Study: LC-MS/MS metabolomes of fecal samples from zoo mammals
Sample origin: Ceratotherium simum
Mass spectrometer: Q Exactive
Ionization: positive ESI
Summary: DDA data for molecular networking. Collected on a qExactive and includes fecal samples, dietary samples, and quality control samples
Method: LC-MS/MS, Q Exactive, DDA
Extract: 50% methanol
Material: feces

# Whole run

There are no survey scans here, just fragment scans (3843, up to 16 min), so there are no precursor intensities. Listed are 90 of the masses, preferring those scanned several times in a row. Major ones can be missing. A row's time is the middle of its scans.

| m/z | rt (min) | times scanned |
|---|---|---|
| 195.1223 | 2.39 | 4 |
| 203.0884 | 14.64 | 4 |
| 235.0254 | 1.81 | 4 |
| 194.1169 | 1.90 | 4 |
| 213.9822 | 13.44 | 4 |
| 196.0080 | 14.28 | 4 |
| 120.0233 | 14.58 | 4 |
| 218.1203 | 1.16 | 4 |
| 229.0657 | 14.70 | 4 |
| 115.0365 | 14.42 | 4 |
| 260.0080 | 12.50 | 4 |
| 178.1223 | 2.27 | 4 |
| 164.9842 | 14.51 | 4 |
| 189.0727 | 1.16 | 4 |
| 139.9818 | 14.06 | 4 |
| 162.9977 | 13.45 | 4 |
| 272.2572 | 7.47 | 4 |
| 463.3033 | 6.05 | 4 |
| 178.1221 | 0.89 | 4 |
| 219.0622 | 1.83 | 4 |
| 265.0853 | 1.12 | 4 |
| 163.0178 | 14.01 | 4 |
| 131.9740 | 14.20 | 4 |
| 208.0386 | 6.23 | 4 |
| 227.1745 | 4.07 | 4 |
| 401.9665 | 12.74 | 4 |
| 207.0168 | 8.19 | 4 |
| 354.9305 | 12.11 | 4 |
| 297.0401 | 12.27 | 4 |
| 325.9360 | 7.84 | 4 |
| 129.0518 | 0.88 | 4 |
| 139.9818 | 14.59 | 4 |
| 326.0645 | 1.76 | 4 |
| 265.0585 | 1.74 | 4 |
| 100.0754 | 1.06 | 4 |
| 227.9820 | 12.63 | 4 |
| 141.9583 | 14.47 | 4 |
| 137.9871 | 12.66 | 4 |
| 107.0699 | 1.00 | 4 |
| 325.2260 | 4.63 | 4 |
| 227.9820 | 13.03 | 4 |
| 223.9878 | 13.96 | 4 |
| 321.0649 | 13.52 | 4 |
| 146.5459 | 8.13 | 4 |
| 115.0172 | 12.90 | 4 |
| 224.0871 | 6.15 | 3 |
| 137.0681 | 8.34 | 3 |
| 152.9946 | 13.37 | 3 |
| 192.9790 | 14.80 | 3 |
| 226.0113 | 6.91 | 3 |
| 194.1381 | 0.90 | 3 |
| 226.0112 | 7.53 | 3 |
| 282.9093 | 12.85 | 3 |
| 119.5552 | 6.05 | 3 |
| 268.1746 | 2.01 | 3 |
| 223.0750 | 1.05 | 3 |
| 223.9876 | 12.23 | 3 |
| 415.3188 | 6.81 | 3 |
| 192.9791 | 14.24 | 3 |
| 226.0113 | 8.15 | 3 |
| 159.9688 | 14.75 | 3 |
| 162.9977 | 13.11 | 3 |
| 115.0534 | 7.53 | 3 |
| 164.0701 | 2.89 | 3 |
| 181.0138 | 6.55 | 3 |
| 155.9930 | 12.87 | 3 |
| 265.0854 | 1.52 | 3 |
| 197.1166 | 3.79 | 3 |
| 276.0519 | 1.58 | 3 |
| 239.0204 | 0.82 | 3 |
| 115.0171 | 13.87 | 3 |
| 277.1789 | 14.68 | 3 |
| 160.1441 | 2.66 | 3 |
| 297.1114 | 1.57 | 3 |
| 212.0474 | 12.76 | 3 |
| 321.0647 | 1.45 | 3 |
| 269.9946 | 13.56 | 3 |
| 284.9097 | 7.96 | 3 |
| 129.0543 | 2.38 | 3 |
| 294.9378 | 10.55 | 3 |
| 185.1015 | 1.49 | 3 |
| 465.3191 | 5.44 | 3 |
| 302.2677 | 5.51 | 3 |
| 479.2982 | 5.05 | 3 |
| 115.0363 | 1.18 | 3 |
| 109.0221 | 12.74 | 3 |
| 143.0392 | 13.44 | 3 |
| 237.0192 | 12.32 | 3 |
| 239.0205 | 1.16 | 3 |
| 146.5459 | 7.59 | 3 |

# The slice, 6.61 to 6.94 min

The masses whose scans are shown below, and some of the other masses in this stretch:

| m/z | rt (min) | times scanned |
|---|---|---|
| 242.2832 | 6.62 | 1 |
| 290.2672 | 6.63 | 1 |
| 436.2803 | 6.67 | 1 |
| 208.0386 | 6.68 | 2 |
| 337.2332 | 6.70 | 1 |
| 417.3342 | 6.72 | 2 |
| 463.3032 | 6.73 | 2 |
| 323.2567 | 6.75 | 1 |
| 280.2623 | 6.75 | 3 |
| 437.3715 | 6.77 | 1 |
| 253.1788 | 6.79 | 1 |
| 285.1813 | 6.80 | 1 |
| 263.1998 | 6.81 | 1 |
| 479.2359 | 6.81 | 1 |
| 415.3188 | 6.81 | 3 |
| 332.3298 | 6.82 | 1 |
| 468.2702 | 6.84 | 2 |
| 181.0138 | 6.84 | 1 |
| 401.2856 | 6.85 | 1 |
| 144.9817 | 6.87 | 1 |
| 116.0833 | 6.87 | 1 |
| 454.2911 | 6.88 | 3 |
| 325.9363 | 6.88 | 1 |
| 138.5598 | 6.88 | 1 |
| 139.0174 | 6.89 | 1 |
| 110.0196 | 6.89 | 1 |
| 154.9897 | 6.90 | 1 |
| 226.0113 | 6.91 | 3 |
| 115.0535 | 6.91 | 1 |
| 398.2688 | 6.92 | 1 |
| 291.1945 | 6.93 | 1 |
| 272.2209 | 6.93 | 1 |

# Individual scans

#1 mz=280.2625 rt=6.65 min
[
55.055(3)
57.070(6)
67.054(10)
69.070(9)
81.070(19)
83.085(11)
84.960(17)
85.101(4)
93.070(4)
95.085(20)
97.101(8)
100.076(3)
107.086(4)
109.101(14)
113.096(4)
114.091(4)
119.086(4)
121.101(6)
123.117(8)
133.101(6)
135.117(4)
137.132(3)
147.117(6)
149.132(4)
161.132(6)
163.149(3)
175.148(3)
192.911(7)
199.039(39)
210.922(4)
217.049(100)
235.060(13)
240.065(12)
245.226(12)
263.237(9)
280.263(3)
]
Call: Composition C18H34NO+; not identified further. Another ion of the same compound would help confirm this. Much of the strong signal is not assigned to this ion.

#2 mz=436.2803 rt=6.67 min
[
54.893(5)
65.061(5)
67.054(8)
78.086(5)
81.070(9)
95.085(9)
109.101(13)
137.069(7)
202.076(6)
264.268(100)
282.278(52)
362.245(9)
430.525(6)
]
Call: A weak lead: LPE O-16:2, C21H42NO6P, [M+H]+. Confidence 0.67.
Peak assignments:
  362.245 C18H37NO4P+
  282.278 C18H36NO+
  264.268 C18H34N+
  109.101 C8H13+
  95.085 C7H11+
  81.070 C6H9+
  67.054 C5H7+

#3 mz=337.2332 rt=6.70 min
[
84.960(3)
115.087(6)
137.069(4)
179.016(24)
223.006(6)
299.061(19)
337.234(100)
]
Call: Tentative composition C18H34NaO4+. Another ion of the same compound would help confirm this.

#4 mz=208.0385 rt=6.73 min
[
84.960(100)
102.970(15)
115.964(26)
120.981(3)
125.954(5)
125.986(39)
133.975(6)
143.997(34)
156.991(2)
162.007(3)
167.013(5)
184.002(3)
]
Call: Likely calcium adduct ion: CaC7H10N3O2+. Confidence 0.80.

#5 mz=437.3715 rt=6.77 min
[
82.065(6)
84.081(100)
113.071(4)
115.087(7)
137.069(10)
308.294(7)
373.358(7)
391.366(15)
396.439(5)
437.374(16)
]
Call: C26H49N2O3+; most likely C26H48N2O3 as [M+H]+. No structure assigned. Confidence 0.77.
Peak assignments:
  437.374 C26H49N2O3+ precursor
  373.358 C25H45N2+
  115.087 C5H11N2O+
  84.081 C5H10N+
  82.065 C5H8N+

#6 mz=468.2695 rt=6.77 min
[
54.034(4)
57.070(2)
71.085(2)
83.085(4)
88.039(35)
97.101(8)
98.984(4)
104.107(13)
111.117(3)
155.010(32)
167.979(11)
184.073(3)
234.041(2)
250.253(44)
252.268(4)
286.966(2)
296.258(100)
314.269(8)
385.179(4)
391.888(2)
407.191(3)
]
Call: A weak lead: LPS O-15:1, C21H42NO8P, [M+H]+. Confidence 0.90.
Peak assignments:
  314.269 C18H36NO3+
  296.258 C18H34NO2+
  250.253 C17H32N+
  155.010 C3H8O5P+
  104.107 C5H14NO+
  97.101 C7H13+
  88.039 C3H6NO2+

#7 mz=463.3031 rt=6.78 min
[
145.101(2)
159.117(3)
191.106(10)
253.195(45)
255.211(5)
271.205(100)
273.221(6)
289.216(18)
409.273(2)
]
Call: C27H43O6+; most likely C27H42O6 as [M+H]+. No structure assigned. Confidence 0.85.
Peak assignments:
  289.216 C19H29O2+
  273.221 C19H29O+
  271.205 C19H27O+
  255.211 C19H27+
  253.195 C19H25+
  191.106 C12H15O2+

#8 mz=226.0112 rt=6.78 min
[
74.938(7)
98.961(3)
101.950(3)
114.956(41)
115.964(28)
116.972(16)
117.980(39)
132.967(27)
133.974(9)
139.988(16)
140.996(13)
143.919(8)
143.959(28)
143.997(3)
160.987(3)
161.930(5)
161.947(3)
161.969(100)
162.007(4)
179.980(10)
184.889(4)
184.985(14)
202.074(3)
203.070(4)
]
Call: Likely inorganic or metal-containing ion. Confidence 0.80.

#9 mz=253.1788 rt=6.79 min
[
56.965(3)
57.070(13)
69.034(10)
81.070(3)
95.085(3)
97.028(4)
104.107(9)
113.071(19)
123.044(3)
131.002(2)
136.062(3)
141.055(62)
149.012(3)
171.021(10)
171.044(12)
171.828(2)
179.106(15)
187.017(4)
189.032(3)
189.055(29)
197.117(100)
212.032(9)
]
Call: C15H25O3+; most likely C15H24O3 as [M+H]+. No structure assigned. Confidence 0.83.
Peak assignments:
  197.117 C11H17O3+
  179.106 C11H15O2+
  141.055 C7H9O3+
  97.028 C5H5O2+
  69.034 C4H5O+
  57.070 C4H9+

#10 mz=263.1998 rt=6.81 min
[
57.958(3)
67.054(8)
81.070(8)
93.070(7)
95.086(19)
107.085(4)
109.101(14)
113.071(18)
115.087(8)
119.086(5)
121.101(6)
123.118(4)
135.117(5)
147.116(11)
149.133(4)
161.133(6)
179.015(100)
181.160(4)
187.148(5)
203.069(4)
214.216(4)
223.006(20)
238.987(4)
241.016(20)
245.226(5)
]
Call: Composition C17H27O2+; not identified further. Much of the strong signal is not assigned to this ion.

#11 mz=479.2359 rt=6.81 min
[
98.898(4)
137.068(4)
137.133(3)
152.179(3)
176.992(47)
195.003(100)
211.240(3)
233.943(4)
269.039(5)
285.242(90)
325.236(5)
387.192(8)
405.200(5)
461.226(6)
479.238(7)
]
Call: Likely the lipid LPG 14:0 (C20H41O9P, [M+Na]+). Confidence 0.90.
Peak assignments:
  479.238 C20H41NaO9P+ precursor
  405.200 C17H35NaO7P+
  325.236 C17H34NaO4+
  285.242 C17H33O3+
  269.039 C6H15NaO8P+
  195.003 C3H9NaO6P+
  176.992 C3H7NaO5P+

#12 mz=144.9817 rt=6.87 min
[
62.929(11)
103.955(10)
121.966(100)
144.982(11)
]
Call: Likely inorganic or metal-containing ion. Confidence 0.80.

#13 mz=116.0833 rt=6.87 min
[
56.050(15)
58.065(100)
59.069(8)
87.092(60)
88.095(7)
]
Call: Low-mass fragments fit 58.065 C3H8N+, 56.050 C3H6N+.

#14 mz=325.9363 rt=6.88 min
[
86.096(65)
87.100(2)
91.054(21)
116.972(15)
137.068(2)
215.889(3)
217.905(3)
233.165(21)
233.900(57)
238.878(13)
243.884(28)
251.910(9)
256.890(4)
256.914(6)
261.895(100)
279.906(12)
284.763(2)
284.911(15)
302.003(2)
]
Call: Likely inorganic or metal-containing ion. Confidence 0.80.

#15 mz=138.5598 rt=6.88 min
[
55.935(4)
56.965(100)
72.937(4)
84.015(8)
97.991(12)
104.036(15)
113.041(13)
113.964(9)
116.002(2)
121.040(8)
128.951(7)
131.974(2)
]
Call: Likely inorganic or metal-containing ion. A better scan would help confirm this. Confidence 0.78.

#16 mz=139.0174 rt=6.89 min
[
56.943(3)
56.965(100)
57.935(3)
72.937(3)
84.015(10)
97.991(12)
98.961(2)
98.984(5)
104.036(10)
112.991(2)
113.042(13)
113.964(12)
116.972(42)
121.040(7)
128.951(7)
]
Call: Likely inorganic or metal-containing ion. Confidence 0.80.

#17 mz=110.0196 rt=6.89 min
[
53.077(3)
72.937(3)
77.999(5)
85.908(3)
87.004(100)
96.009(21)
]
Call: Likely inorganic or metal-containing ion. Confidence 0.92.

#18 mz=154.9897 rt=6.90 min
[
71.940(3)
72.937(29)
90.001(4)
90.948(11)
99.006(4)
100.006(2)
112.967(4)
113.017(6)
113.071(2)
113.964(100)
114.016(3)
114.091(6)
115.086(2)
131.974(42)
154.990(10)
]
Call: Likely inorganic or metal-containing ion. Confidence 0.80.

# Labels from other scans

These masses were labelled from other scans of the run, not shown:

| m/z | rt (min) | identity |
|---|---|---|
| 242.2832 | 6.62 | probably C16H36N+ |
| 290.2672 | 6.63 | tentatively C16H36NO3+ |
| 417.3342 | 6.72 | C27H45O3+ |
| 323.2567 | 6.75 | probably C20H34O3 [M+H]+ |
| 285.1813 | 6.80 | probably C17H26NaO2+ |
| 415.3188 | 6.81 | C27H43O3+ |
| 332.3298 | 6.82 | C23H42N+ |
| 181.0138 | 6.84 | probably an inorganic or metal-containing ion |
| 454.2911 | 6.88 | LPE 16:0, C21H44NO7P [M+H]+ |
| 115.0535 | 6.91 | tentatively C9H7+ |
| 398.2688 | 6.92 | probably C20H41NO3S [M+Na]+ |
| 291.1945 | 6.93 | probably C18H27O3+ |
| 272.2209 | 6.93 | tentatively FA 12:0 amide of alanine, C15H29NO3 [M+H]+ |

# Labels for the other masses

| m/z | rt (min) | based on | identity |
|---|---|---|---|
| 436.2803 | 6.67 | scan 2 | tentatively LPE O-16:2, C21H42NO6P [M+H]+ |
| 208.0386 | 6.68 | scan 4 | probably a calcium adduct ion |
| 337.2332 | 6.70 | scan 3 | tentatively C18H34NaO4+ |
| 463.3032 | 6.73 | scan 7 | probably C27H42O6 [M+H]+ |
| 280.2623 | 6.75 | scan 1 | probably C18H34NO+ (the spectrum may be mixed) |
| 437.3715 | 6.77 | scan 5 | probably C26H48N2O3 [M+H]+ |
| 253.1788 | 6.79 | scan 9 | probably C15H24O3 [M+H]+ |
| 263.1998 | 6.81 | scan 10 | probably C17H27O2+ (the spectrum may be mixed) |
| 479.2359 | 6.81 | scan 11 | likely LPG 14:0, C20H41O9P [M+Na]+ |
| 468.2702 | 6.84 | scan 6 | tentatively LPS O-15:1, C21H42NO8P [M+H]+ |
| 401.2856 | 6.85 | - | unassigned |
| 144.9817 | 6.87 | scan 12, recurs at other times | probably an inorganic or metal-containing ion (perhaps background, or a peak's tail) |
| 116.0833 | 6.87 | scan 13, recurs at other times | unassigned (perhaps background, or a peak's tail) |
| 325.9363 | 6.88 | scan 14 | probably an inorganic or metal-containing ion |
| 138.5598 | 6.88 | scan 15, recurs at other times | probably an inorganic or metal-containing ion (perhaps background, or a peak's tail) |
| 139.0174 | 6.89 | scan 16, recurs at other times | probably an inorganic or metal-containing ion (perhaps background, or a peak's tail) |
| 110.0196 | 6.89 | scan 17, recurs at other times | probably an inorganic or metal-containing ion (perhaps background, or a peak's tail) |
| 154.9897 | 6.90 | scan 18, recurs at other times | probably an inorganic or metal-containing ion (perhaps background, or a peak's tail) |
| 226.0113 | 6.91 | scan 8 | probably an inorganic or metal-containing ion |